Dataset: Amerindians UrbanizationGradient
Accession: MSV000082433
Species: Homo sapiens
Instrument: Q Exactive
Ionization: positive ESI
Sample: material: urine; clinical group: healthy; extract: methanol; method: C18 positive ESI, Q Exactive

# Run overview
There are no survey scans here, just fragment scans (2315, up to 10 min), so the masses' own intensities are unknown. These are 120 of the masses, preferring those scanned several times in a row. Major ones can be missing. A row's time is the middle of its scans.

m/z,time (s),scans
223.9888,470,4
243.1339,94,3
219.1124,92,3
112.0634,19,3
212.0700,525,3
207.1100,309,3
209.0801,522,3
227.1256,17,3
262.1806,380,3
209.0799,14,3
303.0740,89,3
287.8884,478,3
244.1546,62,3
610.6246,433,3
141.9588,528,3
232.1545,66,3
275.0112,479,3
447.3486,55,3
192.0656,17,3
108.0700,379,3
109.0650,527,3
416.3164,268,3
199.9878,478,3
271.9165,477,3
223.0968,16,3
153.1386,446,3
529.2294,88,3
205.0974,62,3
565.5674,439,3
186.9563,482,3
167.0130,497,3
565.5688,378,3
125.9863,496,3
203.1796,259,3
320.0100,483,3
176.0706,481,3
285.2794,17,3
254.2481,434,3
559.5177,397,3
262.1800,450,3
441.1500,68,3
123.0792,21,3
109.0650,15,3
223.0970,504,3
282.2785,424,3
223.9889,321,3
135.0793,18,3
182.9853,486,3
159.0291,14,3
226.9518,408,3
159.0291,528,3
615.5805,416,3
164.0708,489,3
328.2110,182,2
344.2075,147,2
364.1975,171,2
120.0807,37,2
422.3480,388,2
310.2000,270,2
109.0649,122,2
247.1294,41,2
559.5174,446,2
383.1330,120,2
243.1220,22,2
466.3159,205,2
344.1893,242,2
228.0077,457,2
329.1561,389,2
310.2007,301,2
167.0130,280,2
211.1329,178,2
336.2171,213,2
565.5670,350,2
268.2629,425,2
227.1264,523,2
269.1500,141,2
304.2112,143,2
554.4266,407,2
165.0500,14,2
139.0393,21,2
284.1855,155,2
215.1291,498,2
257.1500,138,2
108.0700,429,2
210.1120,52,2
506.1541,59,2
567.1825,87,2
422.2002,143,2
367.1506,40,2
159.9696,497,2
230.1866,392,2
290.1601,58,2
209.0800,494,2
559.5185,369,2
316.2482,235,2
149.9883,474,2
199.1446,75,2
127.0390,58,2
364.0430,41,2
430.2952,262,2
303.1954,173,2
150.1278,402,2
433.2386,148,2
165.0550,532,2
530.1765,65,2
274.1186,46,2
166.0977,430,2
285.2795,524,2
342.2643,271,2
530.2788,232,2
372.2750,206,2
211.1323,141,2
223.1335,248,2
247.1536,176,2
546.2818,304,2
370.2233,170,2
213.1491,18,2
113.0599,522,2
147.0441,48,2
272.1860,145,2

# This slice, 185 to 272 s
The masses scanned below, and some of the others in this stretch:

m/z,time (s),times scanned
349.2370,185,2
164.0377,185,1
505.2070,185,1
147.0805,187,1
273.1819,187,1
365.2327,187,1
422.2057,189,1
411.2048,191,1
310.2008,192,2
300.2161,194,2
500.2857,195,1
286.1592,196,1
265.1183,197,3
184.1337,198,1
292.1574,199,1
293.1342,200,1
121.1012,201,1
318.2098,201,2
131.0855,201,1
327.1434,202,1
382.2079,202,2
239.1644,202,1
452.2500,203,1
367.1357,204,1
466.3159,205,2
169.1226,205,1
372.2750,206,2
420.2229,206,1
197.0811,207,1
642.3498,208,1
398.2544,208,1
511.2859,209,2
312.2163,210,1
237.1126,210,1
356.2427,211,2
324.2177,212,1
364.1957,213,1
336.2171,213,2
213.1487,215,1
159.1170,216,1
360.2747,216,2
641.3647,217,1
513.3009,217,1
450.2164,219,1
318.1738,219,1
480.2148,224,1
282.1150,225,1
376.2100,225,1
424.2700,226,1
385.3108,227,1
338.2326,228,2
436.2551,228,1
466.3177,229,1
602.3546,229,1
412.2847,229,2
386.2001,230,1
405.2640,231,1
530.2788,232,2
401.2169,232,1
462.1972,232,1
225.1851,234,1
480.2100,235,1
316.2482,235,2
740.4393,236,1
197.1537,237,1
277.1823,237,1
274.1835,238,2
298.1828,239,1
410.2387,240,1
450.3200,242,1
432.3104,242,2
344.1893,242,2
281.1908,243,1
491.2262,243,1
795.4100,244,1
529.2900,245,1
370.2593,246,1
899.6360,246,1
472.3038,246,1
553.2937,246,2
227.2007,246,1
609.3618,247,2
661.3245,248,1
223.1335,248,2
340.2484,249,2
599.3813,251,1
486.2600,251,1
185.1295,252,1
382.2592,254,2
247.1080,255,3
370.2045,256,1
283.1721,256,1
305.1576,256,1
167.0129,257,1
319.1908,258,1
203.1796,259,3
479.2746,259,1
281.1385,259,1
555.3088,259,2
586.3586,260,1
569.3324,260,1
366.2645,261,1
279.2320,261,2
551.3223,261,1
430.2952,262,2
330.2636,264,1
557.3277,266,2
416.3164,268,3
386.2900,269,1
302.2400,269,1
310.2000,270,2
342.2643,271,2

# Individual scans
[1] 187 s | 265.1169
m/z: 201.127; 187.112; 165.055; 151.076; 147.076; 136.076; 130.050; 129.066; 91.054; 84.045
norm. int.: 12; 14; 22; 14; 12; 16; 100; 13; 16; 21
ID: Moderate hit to Phenylacetylglutamine, O=C(N)CCC(NC(=O)Cc1ccccc1)C(=O)O; C13H16N2O4 as [M+H]+. The formula is firmer than the structure. (Organic acids and derivatives > Carboxylic acids and derivatives).
Peak assignments:
- m/z 84.045 C4H6NO+
- m/z 91.054 C7H7+
- m/z 129.066 C5H9N2O2+
- m/z 130.050 C5H8NO3+
- m/z 136.076 C8H10NO+
- m/z 147.076 C5H11N2O3+

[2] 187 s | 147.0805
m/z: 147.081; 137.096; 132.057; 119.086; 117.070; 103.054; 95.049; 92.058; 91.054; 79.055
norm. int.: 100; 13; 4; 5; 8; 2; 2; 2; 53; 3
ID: Ion formula C10H11O+; adduct and structure open.
Peak assignments:
- m/z 79.055 C6H7+ loss of C4H4O
- m/z 91.054 C7H7+ loss of C3H4O
- m/z 117.070 C9H9+ loss of CH2O
- m/z 119.086 C9H11+ loss of CO
- m/z 147.081 C10H11O+ (precursor)

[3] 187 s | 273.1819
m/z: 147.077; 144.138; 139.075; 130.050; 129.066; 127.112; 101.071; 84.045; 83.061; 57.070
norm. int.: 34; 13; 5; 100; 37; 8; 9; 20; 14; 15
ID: Level 2: C13H24N2O4 | [M+H]+ | CCCCCCCC(=O)NC(CCC(N)=O)C(=O)O.
Peak assignments:
- m/z 57.070 C4H9+ from *CCCC
- m/z 83.061 C4H7N2+
- m/z 84.045 C4H6NO+
- m/z 101.071 C4H9N2O+
- m/z 127.112 C8H15O+ from *C(=O)CCCCCCC
- m/z 129.066 C5H9N2O2+
- m/z 130.050 C5H8NO3+ from *C(CCC(N)=O)C(=O)O
- m/z 144.138 C8H18NO+ from *NC(=O)CCCCCCC
- m/z 147.077 C5H11N2O3+ from *NC(CCC(N)=O)C(=O)O

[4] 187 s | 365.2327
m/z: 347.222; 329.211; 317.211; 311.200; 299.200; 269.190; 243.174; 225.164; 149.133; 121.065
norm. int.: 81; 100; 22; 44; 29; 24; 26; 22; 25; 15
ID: Ion formula C21H33O5+; adduct and structure open. Likely class: Steroids and steroid derivatives.
Peak assignments:
- m/z 121.065 C8H9O+
- m/z 149.133 C11H17+
- m/z 243.174 C17H23O+
- m/z 269.190 C19H25O+
- m/z 299.200 C20H27O2+
- m/z 311.200 C21H27O2+ loss of 3 H2O
- m/z 317.211 C20H29O3+ loss of CH4O2
- m/z 329.211 C21H29O3+ loss of 2 H2O
- m/z 347.222 C21H31O4+ loss of H2O

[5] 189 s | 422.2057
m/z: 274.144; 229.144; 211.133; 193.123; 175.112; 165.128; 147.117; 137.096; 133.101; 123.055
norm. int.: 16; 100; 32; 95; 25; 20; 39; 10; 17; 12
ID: Low-mass fragments fit 165.128 C11H17O+, 147.117 C11H15+, 137.096 C9H13O+, 133.101 C10H13+, 123.055 C6H7N2O+. Formula: undetermined. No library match.

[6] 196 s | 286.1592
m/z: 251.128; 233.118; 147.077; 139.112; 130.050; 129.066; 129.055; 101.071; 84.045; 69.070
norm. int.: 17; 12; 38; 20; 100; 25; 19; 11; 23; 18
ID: Low-mass fragments fit 139.112 C9H15O+, 129.066 C5H9N2O2+, 101.071 C4H9N2O+, 84.045 C4H6NO+, 69.070 C5H9+. Formula: undetermined. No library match.

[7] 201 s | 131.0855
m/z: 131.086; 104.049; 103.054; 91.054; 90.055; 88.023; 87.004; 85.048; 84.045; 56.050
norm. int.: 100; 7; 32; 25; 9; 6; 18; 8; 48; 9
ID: Ion formula probably C10H11+. May be an in-source fragment.

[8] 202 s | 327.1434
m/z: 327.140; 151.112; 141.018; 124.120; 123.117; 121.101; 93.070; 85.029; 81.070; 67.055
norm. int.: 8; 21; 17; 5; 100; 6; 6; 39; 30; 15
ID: Ion formula probably C16H23O7+.
Peak assignments:
- m/z 67.055 C5H7+
- m/z 81.070 C6H9+
- m/z 85.029 C4H5O2+
- m/z 93.070 C7H9+
- m/z 121.101 C9H13+
- m/z 123.117 C9H15+
- m/z 141.018 C6H5O4+
- m/z 151.112 C10H15O+
- m/z 327.140 C16H23O7+ (precursor)

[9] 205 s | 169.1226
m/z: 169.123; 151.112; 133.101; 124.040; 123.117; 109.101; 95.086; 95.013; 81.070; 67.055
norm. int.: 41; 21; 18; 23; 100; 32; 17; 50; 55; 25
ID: Ion C10H17O2+, likely [M+H]+ of C10H16O2; structure open.
Peak assignments:
- m/z 67.055 C5H7+
- m/z 81.070 C6H9+ loss of C4H8O2
- m/z 95.086 C7H11+ loss of C3H6O2
- m/z 109.101 C8H13+ loss of C2H4O2
- m/z 123.117 C9H15+ loss of CH2O2
- m/z 133.101 C10H13+ loss of 2 H2O
- m/z 151.112 C10H15O+ loss of H2O
- m/z 169.123 C10H17O2+ (precursor)

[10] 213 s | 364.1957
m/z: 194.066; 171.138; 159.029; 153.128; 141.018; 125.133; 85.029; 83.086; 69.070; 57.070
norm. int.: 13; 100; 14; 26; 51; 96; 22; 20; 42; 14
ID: Ion C16H30NO8+, likely [M+NH4]+ of C16H26O8; structure open. This scan alone may not settle the call.
Peak assignments:
- m/z 57.070 C4H9+
- m/z 69.070 C5H9+
- m/z 83.086 C6H11+
- m/z 85.029 C4H5O2+
- m/z 125.133 C9H17+
- m/z 141.018 C6H5O4+
- m/z 153.128 C10H17O+
- m/z 159.029 C6H7O5+
- m/z 171.138 C10H19O2+
- m/z 194.066 C6H12NO6+

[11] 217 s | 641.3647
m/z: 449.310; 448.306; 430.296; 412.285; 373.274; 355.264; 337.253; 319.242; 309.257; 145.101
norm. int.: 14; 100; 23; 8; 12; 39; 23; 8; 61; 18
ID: Ion C32H53N2O11+, likely [M+NH4]+ of C32H49NO11; structure open. Likely class: Steroids and steroid derivatives.
Peak assignments:
- m/z 145.101 C11H13+
- m/z 309.257 C23H33+
- m/z 319.242 C24H31+
- m/z 337.253 C24H33O+
- m/z 355.264 C24H35O2+
- m/z 373.274 C24H37O3+
- m/z 412.285 C26H38NO3+
- m/z 430.296 C26H40NO4+
- m/z 448.306 C26H42NO5+
Chance of each structure for C32H49NO11 [M+NH4]+:
- CC(CCC(=O)NCC(=O)O)C1CCC2C3CCC4CC(OC(=O)C(O)C(O)C(O)C(O)C=O)CCC4(C)C3CC(=O)C12C (in silico) (0.08)
- CC(CCC(=O)NCC(=O)O)C1CCC2C3CCC4CC(OC5OC(C(=O)O)C(O)C(O)C5O)CCC4(C)C3CC(=O)C12C (in silico) (0.06)
- none of these (0.86)

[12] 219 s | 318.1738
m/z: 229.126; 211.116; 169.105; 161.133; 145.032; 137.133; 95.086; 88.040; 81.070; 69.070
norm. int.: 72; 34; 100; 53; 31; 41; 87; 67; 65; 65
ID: Ion formula C15H28NO4S+; adduct and structure open. Likely class: Carboxylic acids and derivatives.
Peak assignments:
- m/z 69.070 C5H9+
- m/z 81.070 C6H9+
- m/z 88.040 C3H6NO2+
- m/z 95.086 C7H11+
- m/z 137.133 C10H17+
- m/z 145.032 C6H9O2S+
- m/z 161.133 C12H17+
- m/z 169.105 C10H17S+
- m/z 211.116 C12H19OS+
- m/z 229.126 C12H21O2S+ loss of C3H7NO2

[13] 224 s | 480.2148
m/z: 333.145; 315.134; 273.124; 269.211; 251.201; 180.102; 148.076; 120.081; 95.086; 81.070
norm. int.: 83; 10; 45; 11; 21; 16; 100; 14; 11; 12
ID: Ion formula probably C26H30N3O6+.
Peak assignments:
- m/z 81.070 C6H9+
- m/z 95.086 C7H11+
- m/z 120.081 C8H10N+
- m/z 148.076 C9H10NO+
- m/z 180.102 C10H14NO2+
- m/z 273.124 C15H17N2O3+
- m/z 315.134 C17H19N2O4+
- m/z 333.145 C17H21N2O5+

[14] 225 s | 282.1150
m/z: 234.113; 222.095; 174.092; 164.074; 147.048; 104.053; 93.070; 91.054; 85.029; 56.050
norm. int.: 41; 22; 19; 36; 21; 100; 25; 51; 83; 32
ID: Ion C14H20NO3S+, likely [M+H]+ of C14H19NO3S; structure open. Likely class: Carboxylic acids and derivatives.
Peak assignments:
- m/z 56.050 C3H6N+
- m/z 85.029 C4H5O2+
- m/z 91.054 C7H7+
- m/z 93.070 C7H9+
- m/z 104.053 C4H10NS+
- m/z 147.048 C6H11O2S+
- m/z 164.074 C6H14NO2S+
- m/z 174.092 C11H12NO+
- m/z 222.095 C12H16NOS+ loss of C2H4O2
- m/z 234.113 C13H16NO3+ loss of CH4S
Chance of each structure for C14H19NO3S [M+H]+:
- COC(=O)C(CCSC)NC(=O)Cc1ccccc1 (in silico) (0.21)
- none of these (0.79)

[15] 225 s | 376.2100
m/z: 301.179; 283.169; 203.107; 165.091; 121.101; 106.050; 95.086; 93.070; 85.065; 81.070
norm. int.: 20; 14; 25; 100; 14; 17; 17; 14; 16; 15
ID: Ion formula probably C21H30NO5+. This ion alone may not settle the call.
Peak assignments:
- m/z 81.070 C6H9+
- m/z 85.065 C5H9O+
- m/z 93.070 C7H9+
- m/z 95.086 C7H11+
- m/z 106.050 C3H8NO3+
- m/z 121.101 C9H13+
- m/z 165.091 C10H13O2+
- m/z 203.107 C13H15O2+
- m/z 283.169 C19H23O2+ loss of C2H7NO3
- m/z 301.179 C19H25O3+ loss of C2H5NO2

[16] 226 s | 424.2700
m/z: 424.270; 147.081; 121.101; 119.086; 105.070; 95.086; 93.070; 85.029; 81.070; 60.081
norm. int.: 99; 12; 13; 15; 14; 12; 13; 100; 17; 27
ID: [M+H]+ of CAR 16:4;O2, C23H37NO6 (rule-based lipid annotation).
Peak assignments:
- m/z 60.081 C3H10N+
- m/z 81.070 C6H9+
- m/z 85.029 C4H5O2+
- m/z 93.070 C7H9+
- m/z 95.086 C7H11+
- m/z 105.070 C8H9+
- m/z 119.086 C9H11+
- m/z 121.101 C9H13+
- m/z 147.081 C10H11O+
- m/z 424.270 C23H38NO6+ (precursor)

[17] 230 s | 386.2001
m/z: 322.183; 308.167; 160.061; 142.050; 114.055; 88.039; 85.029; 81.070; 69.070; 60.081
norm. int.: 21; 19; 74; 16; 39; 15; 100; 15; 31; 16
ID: Ion formula probably C19H32NO5S+.
Peak assignments:
- m/z 60.081 C3H10N+
- m/z 69.070 C5H9+
- m/z 81.070 C6H9+
- m/z 85.029 C4H5O2+
- m/z 88.039 C3H6NO2+
- m/z 114.055 C5H8NO2+
- m/z 142.050 C6H8NO3+
- m/z 160.061 C6H10NO4+
- m/z 308.167 C17H26NO2S+ loss of C2H6O3
- m/z 322.183 C18H28NO2S+ loss of CH2O2 + H2O

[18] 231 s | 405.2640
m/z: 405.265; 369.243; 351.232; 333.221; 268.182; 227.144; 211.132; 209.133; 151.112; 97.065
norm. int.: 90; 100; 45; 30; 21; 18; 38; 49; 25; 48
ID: Ion formula C24H37O5+; adduct and structure open. Likely class: Steroids and steroid derivatives.
Peak assignments:
- m/z 97.065 C6H9O+
- m/z 151.112 C10H15O+
- m/z 209.133 C16H17+
- m/z 211.132 C12H19O3+
- m/z 227.144 C16H19O+
- m/z 268.182 C19H24O+•
- m/z 333.221 C24H29O+
- m/z 351.232 C24H31O2+ loss of 3 H2O
- m/z 369.243 C24H33O3+ loss of 2 H2O
- m/z 405.265 C24H37O5+ (precursor)

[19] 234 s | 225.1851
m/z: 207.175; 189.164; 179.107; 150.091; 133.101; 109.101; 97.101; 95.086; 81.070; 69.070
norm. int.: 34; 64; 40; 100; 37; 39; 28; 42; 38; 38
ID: Ion formula C14H25O2+; adduct and structure open.
Peak assignments:
- m/z 69.070 C5H9+
- m/z 81.070 C6H9+
- m/z 95.086 C7H11+
- m/z 97.101 C7H13+
- m/z 109.101 C8H13+
- m/z 189.164 C14H21+ loss of 2 H2O
- m/z 207.175 C14H23O+ loss of H2O

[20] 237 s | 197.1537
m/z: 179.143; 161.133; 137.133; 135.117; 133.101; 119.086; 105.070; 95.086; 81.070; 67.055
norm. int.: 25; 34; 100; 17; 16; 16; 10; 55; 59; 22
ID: Ion formula C12H21O2+; adduct and structure open.
Peak assignments:
- m/z 67.055 C5H7+
- m/z 81.070 C6H9+
- m/z 95.086 C7H11+
- m/z 105.070 C8H9+
- m/z 119.086 C9H11+
- m/z 133.101 C10H13+
- m/z 135.117 C10H15+ loss of C2H6O2
- m/z 137.133 C10H17+ loss of C2H4O2
- m/z 161.133 C12H17+ loss of 2 H2O
- m/z 179.143 C12H19O+ loss of H2O

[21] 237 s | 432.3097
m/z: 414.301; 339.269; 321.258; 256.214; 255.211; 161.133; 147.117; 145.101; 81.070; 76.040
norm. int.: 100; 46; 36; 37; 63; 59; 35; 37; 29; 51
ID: Ion formula C26H42NO4+; adduct and structure open.
Peak assignments:
- m/z 76.040 C2H6NO2+
- m/z 81.070 C6H9+
- m/z 145.101 C11H13+
- m/z 147.117 C11H15+
- m/z 161.133 C12H17+
- m/z 255.211 C19H27+
- m/z 321.258 C24H33+
- m/z 339.269 C24H35O+ loss of C2H7NO3
- m/z 414.301 C26H40NO3+ loss of H2O

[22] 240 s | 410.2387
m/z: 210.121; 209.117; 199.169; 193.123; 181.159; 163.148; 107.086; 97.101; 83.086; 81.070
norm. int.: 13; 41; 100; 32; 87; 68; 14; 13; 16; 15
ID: Ion C18H36NO9+, likely [M+NH4]+ of C18H32O9; structure open.
Peak assignments:
- m/z 81.070 C6H9+
- m/z 83.086 C6H11+
- m/z 97.101 C7H13+
- m/z 107.086 C8H11+
- m/z 163.148 C12H19+
- m/z 181.159 C12H21O+
- m/z 193.123 C12H17O2+
- m/z 199.169 C12H23O2+
- m/z 209.117 C12H17O3+

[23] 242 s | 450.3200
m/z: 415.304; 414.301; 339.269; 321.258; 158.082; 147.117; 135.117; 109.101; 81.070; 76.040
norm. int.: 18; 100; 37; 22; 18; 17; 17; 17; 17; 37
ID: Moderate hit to Glycoursodeoxycholic acid, CC(CCC(=O)NCC(=O)O)C1CCC2C3C(O)CC4CC(O)CCC4(C)C3CCC12C; C26H43NO5 as [M+H]+. The formula is firmer than the structure. The isomer glycodeoxycholic acid (CC(CCC(=O)NCC(=O)O)C1CCC2C3CCC4CC(O)CCC4(C)C3CC(O)C12C) fits about as well.
Peak assignments:
- m/z 76.040 C2H6NO2+
- m/z 81.070 C6H9+
- m/z 109.101 C8H13+
- m/z 135.117 C10H15+
- m/z 147.117 C11H15+
- m/z 158.082 C7H12NO3+
- m/z 321.258 C24H33+
- m/z 339.269 C24H35O+
- m/z 414.301 C26H40NO3+ loss of 2 H2O

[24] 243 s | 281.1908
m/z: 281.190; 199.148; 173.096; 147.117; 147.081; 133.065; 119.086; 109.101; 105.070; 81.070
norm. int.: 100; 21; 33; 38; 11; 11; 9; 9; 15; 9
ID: Ion formula C20H25O+; adduct and structure open.
Peak assignments:
- m/z 81.070 C6H9+
- m/z 105.070 C8H9+
- m/z 109.101 C8H13+
- m/z 119.086 C9H11+
- m/z 133.065 C9H9O+
- m/z 147.081 C10H11O+
- m/z 147.117 C11H15+
- m/z 173.096 C12H13O+
- m/z 199.148 C15H19+ loss of C5H6O
- m/z 281.190 C20H25O+ (precursor)

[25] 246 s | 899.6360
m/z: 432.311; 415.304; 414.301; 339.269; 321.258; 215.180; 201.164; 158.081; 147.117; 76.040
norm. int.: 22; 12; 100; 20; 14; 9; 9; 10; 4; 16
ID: Elutes with scan 23, and the two masses fit one molecule, C26H43NO5, as [M+H]+ there and [2M+H]+ here. So this ion is probably C52H87N2O10+.
Peak assignments:
- m/z 76.040 C2H6NO2+
- m/z 147.117 C11H15+
- m/z 158.081 C7H12NO3+
- m/z 201.164 C15H21+
- m/z 215.180 C16H23+
- m/z 321.258 C24H33+
- m/z 339.269 C24H35O+
- m/z 414.301 C26H40NO3+
- m/z 432.311 C26H42NO4+

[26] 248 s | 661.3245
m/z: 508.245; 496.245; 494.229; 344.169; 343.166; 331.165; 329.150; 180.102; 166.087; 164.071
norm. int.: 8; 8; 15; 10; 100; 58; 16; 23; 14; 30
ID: Ion formula C36H45N4O8+; adduct and structure open. Likely class: Tetrapyrroles and derivatives.
Peak assignments:
- m/z 164.071 C9H10NO2+
- m/z 166.087 C9H12NO2+
- m/z 180.102 C10H14NO2+
- m/z 329.150 C18H21N2O4+
- m/z 331.165 C18H23N2O4+
- m/z 343.166 C19H23N2O4+
- m/z 494.229 C27H32N3O6+
- m/z 496.245 C27H34N3O6+
- m/z 508.245 C28H34N3O6+

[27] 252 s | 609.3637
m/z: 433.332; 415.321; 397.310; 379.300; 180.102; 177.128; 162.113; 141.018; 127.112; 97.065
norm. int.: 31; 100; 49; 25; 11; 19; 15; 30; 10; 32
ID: Ion C33H53O10+, likely [M+H]+ of C33H52O10; structure open. Likely class: Steroids and steroid derivatives.
Peak assignments:
- m/z 97.065 C6H9O+
- m/z 127.112 C8H15O+
- m/z 141.018 C6H5O4+
- m/z 177.128 C12H17O+
- m/z 379.300 C27H39O+
- m/z 397.310 C27H41O2+
- m/z 415.321 C27H43O3+
- m/z 433.332 C27H45O4+

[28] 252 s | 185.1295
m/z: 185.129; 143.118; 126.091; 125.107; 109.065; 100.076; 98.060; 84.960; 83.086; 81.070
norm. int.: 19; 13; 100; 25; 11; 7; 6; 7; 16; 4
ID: Ion C9H17N2O2+, likely [M+H]+ of C9H16N2O2; structure open.
Peak assignments:
- m/z 83.086 C6H11+
- m/z 98.060 C5H8NO+ loss of C4H9NO
- m/z 100.076 C5H10NO+ loss of C4H7NO
- m/z 109.065 C7H9O+ loss of C2H8N2O
- m/z 125.107 C7H13N2+ loss of C2H4O2
- m/z 126.091 C7H12NO+ loss of C2H5NO
- m/z 143.118 C7H15N2O+ loss of C2H2O
- m/z 185.129 C9H17N2O2+ (precursor)
Chance of each structure for C9H16N2O2 [M+H]+:
- N-[3-(2-oxopyrrolidin-1-yl)propyl]acetamide, CC(=O)NCCCN1CCCC1=O (0.35)
- none of these (0.65)

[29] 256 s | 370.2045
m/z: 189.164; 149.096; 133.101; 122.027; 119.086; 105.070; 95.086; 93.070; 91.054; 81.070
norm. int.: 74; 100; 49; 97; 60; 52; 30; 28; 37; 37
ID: Ion C19H32NO4S+, likely [M+H]+ of C19H31NO4S; structure open.
Peak assignments:
- m/z 81.070 C6H9+
- m/z 91.054 C7H7+
- m/z 93.070 C7H9+
- m/z 95.086 C7H11+
- m/z 105.070 C8H9+
- m/z 119.086 C9H11+
- m/z 122.027 C3H8NO2S+
- m/z 133.101 C10H13+
- m/z 149.096 C10H13O+
- m/z 189.164 C14H21+
Chance of each structure for C19H31NO4S [M+H]+:
- CCCCCCCC=CC=CC=CC(CC(=O)O)SCC(N)C(=O)O (in silico) (0.14)
- none of these (0.86)

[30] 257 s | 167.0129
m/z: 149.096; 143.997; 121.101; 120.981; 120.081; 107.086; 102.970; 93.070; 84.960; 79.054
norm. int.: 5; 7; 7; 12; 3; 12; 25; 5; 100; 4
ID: Reads as inorganic or metal-containing ion.

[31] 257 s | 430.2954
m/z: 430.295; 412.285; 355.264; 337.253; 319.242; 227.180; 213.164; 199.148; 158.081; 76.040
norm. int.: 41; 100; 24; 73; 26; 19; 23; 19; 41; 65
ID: Likely glycohyocholic acid, CC(CCC(=O)NCC(=O)O)C1CCC2C3C(O)C(O)C4CC(O)CCC4(C)C3CCC12C (C26H43NO6, [M+H-2H2O]+). Likely class: Steroids and steroid derivatives.
Peak assignments:
- m/z 76.040 C2H6NO2+
- m/z 158.081 C7H12NO3+ from *C(C)CCC(=O)NCC(=O)O
- m/z 199.148 C15H19+
- m/z 213.164 C16H21+
- m/z 227.180 C17H23+
- m/z 319.242 C24H31+
- m/z 337.253 C24H33O+ loss of C2H7NO3
- m/z 355.264 C24H35O2+ loss of C2H5NO2
- m/z 412.285 C26H38NO3+ loss of H2O
- m/z 430.295 C26H40NO4+ (precursor)
Chance of each structure for C26H43NO6 [M+H-2H2O]+:
- glycohyocholic acid, CC(CCC(=O)NCC(=O)O)C1CCC2C3C(O)C(O)C4CC(O)CCC4(C)C3CCC12C (0.85)
- none of these (0.15)

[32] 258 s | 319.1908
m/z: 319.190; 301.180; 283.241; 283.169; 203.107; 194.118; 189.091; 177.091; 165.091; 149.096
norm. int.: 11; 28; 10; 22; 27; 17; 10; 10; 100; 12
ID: Ion formula C19H27O4+; adduct and structure open.
Peak assignments:
- m/z 149.096 C10H13O+
- m/z 165.091 C10H13O2+
- m/z 177.091 C11H13O2+
- m/z 189.091 C12H13O2+
- m/z 203.107 C13H15O2+
- m/z 283.169 C19H23O2+ loss of 2 H2O
- m/z 301.180 C19H25O3+ loss of H2O
- m/z 319.190 C19H27O4+ (precursor)

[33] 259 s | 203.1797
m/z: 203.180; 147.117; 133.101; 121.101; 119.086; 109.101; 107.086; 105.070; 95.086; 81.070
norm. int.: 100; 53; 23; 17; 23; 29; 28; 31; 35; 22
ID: Ion formula C15H23+; adduct and structure open.
Peak assignments:
- m/z 81.070 C6H9+
- m/z 95.086 C7H11+
- m/z 105.070 C8H9+ loss of C7H14
- m/z 107.086 C8H11+ loss of C7H12
- m/z 109.101 C8H13+ loss of C7H10
- m/z 119.086 C9H11+ loss of C6H12
- m/z 121.101 C9H13+ loss of C6H10
- m/z 133.101 C10H13+ loss of C5H10
- m/z 147.117 C11H15+ loss of C4H8
- m/z 203.180 C15H23+ (precursor)

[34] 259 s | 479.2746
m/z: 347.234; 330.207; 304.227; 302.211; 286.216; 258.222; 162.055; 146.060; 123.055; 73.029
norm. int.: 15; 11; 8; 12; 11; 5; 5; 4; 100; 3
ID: Ion formula C25H39N2O7+; adduct and structure open.
Peak assignments:
- m/z 123.055 C6H7N2O+
- m/z 146.060 C9H8NO+
- m/z 162.055 C9H8NO2+
- m/z 258.222 C18H28N+
- m/z 286.216 C19H28NO+
- m/z 302.211 C19H28NO2+
- m/z 304.227 C19H30NO2+
- m/z 330.207 C20H28NO3+
- m/z 347.234 C20H31N2O3+

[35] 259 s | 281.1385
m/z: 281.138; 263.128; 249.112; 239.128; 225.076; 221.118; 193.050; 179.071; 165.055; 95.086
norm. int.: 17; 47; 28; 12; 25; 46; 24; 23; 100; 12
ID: Ion C15H21O5+, likely [M+H]+ of C15H20O5; structure open.
Peak assignments:
- m/z 95.086 C7H11+
- m/z 165.055 C9H9O3+
- m/z 179.071 C10H11O3+
- m/z 193.050 C10H9O4+ loss of C5H12O
- m/z 221.118 C13H17O3+ loss of C2H4O2
- m/z 225.076 C11H13O5+ loss of C4H8
- m/z 239.128 C13H19O4+ loss of C2H2O
- m/z 249.112 C14H17O4+ loss of CH4O
- m/z 263.128 C15H19O4+ loss of H2O
- m/z 281.138 C15H21O5+ (precursor)

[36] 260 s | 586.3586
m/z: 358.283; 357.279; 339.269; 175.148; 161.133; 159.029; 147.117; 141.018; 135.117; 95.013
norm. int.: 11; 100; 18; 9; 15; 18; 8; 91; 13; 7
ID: Ion C30H52NO10+, likely [M+NH4]+ of C30H48O10; structure open. Likely class: Steroids and steroid derivatives.
Peak assignments:
- m/z 95.013 C5H3O2+
- m/z 135.117 C10H15+
- m/z 141.018 C6H5O4+
- m/z 147.117 C11H15+
- m/z 159.029 C6H7O5+
- m/z 161.133 C12H17+
- m/z 175.148 C13H19+
- m/z 357.279 C24H37O2+
Chance of each structure for C30H48O10 [M+NH4]+:
- hyodeoxycholate 6-O-(beta-glucuronate), CC(CCC(=O)O)C1CCC2C3CC(OC4OC(C(=O)O)C(O)C(O)C4O)C4CC(O)CCC4(C)C3CCC12C (0.10)
- CC(CCC(=O)O)C1CCC2C3C(O)CC4CC(OC5OC(C(=O)O)C(O)C(O)C5O)CCC4(C)C3CCC12C (0.10)
- chenodeoxycholoyl-24-O-(beta-glucuronate), CC(CCC(=O)OC1OC(C(=O)O)C(O)C(O)C1O)C1CCC2C3C(O)CC4CC(O)CCC4(C)C3CCC12C (0.05)
- deoxycholic acid 3-glucuronide, CC(CCC(=O)O)C1CCC2C3CCC4CC(OC5OC(C(=O)O)C(O)C(O)C5O)CCC4(C)C3CC(O)C12C (0.04)
- none of these (0.71)

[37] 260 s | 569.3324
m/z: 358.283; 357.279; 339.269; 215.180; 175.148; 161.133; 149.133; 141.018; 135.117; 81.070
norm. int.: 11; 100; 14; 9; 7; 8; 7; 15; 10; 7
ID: Comes out with scan 36, and together they fit one molecule, C30H48O10, as [M+NH4]+ there and [M+H]+ here. Likely CC(CCC(=O)O)C1CCC2C3C(O)CC4CC(OC5OC(C(=O)O)C(O)C(O)C5O)CCC4(C)C3CCC12C or a close isomer (C30H48O10, [M+H]+). Likely class: Steroids and steroid derivatives.
Peak assignments:
- m/z 81.070 C6H9+
- m/z 135.117 C10H15+
- m/z 141.018 C6H5O4+
- m/z 149.133 C11H17+
- m/z 161.133 C12H17+
- m/z 175.148 C13H19+
- m/z 215.180 C16H23+
- m/z 339.269 C24H35O+
- m/z 357.279 C24H37O2+

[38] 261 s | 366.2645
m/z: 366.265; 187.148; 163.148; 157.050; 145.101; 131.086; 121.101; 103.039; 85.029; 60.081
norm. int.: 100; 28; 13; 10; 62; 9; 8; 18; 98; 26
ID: Lipid: CAR 14:3 (C21H35NO4, [M+H]+).
Peak assignments:
- m/z 60.081 C3H10N+
- m/z 85.029 C4H5O2+
- m/z 103.039 C4H7O3+
- m/z 121.101 C9H13+
- m/z 131.086 C10H11+
- m/z 145.101 C11H13+
- m/z 157.050 C7H9O4+
- m/z 163.148 C12H19+
- m/z 187.148 C14H19+
- m/z 366.265 C21H36NO4+ (precursor)

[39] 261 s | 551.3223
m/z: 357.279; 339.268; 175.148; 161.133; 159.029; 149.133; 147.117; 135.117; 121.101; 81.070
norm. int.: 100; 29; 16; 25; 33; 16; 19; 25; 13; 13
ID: Comes out with scan 37, and the two masses fit one molecule, C30H48O10, as [M+H]+ there and [M+H-H2O]+ here. The ion is then C30H47O9+.
Peak assignments:
- m/z 81.070 C6H9+
- m/z 121.101 C9H13+
- m/z 135.117 C10H15+
- m/z 147.117 C11H15+
- m/z 149.133 C11H17+
- m/z 159.029 C6H7O5+
- m/z 161.133 C12H17+
- m/z 175.148 C13H19+
- m/z 339.268 C24H35O+
- m/z 357.279 C24H37O2+

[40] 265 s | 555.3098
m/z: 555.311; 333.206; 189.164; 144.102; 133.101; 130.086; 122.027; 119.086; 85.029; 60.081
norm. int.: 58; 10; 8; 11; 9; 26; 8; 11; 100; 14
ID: Low-mass fragments fit 144.102 C7H14NO2+, 133.101 C10H13+, 130.086 C6H12NO2+, 119.086 C9H11+, 85.029 C4H5O2+, 60.081 C3H10N+. Ranked ion formulas (unconfirmed): C28H47N2O7S+, score 0.48. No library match.

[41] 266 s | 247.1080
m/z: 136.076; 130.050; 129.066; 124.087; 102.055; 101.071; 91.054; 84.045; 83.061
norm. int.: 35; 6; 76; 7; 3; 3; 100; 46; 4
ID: Antineoplaston A10, C13H14N2O3, [M+H]+, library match (level 2). SMILES O=C1CCC(NC(=O)Cc2ccccc2)C(=O)N1.
Peak assignments:
- m/z 83.061 C4H7N2+
- m/z 84.045 C4H6NO+
- m/z 91.054 C7H7+ benzyl/tropylium
- m/z 101.071 C4H9N2O+
- m/z 129.066 C5H9N2O2+ from *NC1CCC(=O)NC1=O
- m/z 136.076 C8H10NO+ from *NC(=O)Cc1ccccc1

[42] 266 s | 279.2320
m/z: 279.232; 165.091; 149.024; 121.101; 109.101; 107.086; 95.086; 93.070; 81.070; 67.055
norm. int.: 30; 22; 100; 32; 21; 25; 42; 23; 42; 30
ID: Ion formula C18H31O2+; adduct and structure open. Likely class: Fatty Acyls.
Peak assignments:
- m/z 67.055 C5H7+
- m/z 81.070 C6H9+
- m/z 93.070 C7H9+
- m/z 95.086 C7H11+
- m/z 107.086 C8H11+
- m/z 109.101 C8H13+
- m/z 121.101 C9H13+
- m/z 165.091 C10H13O2+
- m/z 279.232 C18H31O2+ (precursor)

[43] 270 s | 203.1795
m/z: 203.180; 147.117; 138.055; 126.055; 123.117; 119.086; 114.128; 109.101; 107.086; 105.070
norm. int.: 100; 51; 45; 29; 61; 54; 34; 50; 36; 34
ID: Losses from the precursor: C4H8 to 147.117. Low-mass fragments fit 147.117 C11H15+, 123.117 C9H15+, 119.086 C9H11+, 109.101 C8H13+, 107.086 C8H11+, 105.070 C8H9+. Formula: undetermined. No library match.

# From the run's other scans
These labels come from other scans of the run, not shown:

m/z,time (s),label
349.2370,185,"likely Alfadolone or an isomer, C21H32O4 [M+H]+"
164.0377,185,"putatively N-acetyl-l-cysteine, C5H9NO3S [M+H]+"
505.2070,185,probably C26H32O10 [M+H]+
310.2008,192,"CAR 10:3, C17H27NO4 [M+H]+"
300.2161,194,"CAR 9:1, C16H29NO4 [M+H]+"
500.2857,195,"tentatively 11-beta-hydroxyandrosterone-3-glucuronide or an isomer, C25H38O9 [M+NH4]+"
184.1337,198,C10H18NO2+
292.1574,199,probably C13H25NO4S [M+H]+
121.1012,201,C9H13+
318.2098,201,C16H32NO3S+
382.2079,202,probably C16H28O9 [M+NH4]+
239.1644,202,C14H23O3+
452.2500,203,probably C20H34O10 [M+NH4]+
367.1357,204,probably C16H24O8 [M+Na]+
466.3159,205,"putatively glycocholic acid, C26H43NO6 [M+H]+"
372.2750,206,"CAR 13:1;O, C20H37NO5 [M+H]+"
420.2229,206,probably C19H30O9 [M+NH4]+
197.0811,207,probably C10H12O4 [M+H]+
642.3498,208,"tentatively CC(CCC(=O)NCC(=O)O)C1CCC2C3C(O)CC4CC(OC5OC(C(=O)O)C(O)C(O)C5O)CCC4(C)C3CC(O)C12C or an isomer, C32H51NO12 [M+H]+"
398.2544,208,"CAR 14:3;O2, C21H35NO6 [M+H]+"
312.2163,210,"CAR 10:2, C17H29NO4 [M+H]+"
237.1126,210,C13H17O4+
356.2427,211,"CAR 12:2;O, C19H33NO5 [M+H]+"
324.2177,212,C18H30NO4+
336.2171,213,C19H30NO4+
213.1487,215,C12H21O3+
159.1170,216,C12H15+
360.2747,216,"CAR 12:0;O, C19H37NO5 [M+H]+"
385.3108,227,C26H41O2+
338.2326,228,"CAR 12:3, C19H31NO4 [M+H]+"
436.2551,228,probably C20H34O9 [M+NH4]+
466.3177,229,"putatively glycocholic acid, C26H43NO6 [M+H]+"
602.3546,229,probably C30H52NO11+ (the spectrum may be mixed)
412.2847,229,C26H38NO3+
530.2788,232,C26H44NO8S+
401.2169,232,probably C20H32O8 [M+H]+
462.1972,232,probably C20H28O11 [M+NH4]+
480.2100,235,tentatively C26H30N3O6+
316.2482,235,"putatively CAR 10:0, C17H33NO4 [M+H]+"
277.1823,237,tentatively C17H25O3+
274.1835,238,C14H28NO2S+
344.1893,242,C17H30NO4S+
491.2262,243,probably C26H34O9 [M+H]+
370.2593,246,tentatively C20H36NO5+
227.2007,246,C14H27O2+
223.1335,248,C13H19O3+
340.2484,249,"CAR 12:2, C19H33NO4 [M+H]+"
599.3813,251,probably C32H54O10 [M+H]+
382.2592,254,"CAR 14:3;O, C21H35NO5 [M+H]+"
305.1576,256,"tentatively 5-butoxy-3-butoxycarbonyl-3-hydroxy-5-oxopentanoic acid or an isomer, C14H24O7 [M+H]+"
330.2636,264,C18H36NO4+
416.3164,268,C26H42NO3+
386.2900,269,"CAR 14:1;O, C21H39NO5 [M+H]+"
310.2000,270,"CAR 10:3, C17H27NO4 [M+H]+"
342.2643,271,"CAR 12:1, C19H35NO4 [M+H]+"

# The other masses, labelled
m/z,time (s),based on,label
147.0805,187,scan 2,C10H11O+
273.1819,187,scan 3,"putatively CCCCCCCC(=O)NC(CCC(N)=O)C(=O)O, C13H24N2O4 [M+H]+"
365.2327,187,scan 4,C21H33O5+
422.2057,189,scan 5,unlabelled
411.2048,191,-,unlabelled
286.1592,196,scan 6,unlabelled
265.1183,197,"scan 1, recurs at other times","tentatively Phenylacetylglutamine or an isomer, C13H16N2O4 [M+H]+ (perhaps background, or a peak's tail)"
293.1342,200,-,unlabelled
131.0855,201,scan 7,tentatively C10H11+
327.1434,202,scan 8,tentatively C16H23O7+
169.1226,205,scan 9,probably C10H16O2 [M+H]+
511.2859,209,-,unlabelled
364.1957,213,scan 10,probably C16H26O8 [M+NH4]+
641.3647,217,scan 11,probably C32H49NO11 [M+NH4]+
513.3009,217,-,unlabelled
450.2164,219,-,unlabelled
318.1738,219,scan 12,C15H28NO4S+
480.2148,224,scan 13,tentatively C26H30N3O6+
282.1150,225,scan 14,probably C14H19NO3S [M+H]+
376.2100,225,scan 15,tentatively C21H30NO5+
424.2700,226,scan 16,"CAR 16:4;O2, C23H37NO6 [M+H]+"
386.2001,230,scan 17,tentatively C19H32NO5S+
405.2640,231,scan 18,C24H37O5+
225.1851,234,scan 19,C14H25O2+
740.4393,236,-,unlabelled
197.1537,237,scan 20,C12H21O2+
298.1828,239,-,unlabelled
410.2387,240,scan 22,probably C18H32O9 [M+NH4]+
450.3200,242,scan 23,"tentatively Glycoursodeoxycholic acid or an isomer, C26H43NO5 [M+H]+"
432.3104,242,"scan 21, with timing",probably [M+H-H2O]+ of the molecule that gives 450.3200 (tentatively Glycoursodeoxycholic acid or an isomer)
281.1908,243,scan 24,C20H25O+
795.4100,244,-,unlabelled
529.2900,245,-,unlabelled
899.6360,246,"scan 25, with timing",probably [2M+H]+ of the molecule that gives 450.3200 (tentatively Glycoursodeoxycholic acid or an isomer)
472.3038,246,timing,probably [M+Na]+ of the molecule that gives 450.3200 (tentatively Glycoursodeoxycholic acid or an isomer)
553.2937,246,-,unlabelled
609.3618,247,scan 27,probably C33H52O10 [M+H]+
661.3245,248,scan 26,C36H45N4O8+
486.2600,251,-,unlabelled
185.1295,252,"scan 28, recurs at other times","probably C9H16N2O2 [M+H]+ (perhaps background, or a peak's tail)"
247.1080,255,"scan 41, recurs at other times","putatively Antineoplaston A10, C13H14N2O3 [M+H]+ (perhaps background, or a peak's tail)"
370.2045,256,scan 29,probably C19H31NO4S [M+H]+
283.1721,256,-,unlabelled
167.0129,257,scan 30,probably an inorganic or metal-containing ion
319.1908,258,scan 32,C19H27O4+
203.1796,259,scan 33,C15H23+
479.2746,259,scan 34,C25H39N2O7+
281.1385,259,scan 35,probably C15H20O5 [M+H]+
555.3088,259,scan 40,unlabelled
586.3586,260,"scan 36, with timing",probably [M+NH4]+ of the molecule that gives 569.3324 (C30H48O10)
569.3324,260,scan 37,"likely CC(CCC(=O)O)C1CCC2C3C(O)CC4CC(OC5OC(C(=O)O)C(O)C(O)C5O)CCC4(C)C3CCC12C or an isomer, C30H48O10 [M+H]+"
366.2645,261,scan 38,"CAR 14:3, C21H35NO4 [M+H]+"
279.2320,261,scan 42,C18H31O2+
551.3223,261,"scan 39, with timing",probably [M+H-H2O]+ of the molecule that gives 569.3324 (C30H48O10)
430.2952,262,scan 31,"likely glycohyocholic acid, C26H43NO6 [M+H-2H2O]+"
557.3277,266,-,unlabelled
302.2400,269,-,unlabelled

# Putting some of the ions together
- At 242 s, 4 masses probably come from one molecule, tentatively Glycoursodeoxycholic acid or an isomer (C26H43NO5): 450.3200 [M+H]+, 472.3038 [M+Na]+, 432.3104 [M+H-H2O]+ and 899.6360 [2M+H]+.
- At 260 s, 3 masses probably come from one molecule, likely CC(CCC(=O)O)C1CCC2C3C(O)CC4CC(OC5OC(C(=O)O)C(O)C(O)C5O)CCC4(C)C3CCC12C or an isomer (C30H48O10): 569.3324 [M+H]+, 586.3586 [M+NH4]+ and 551.3223 [M+H-H2O]+.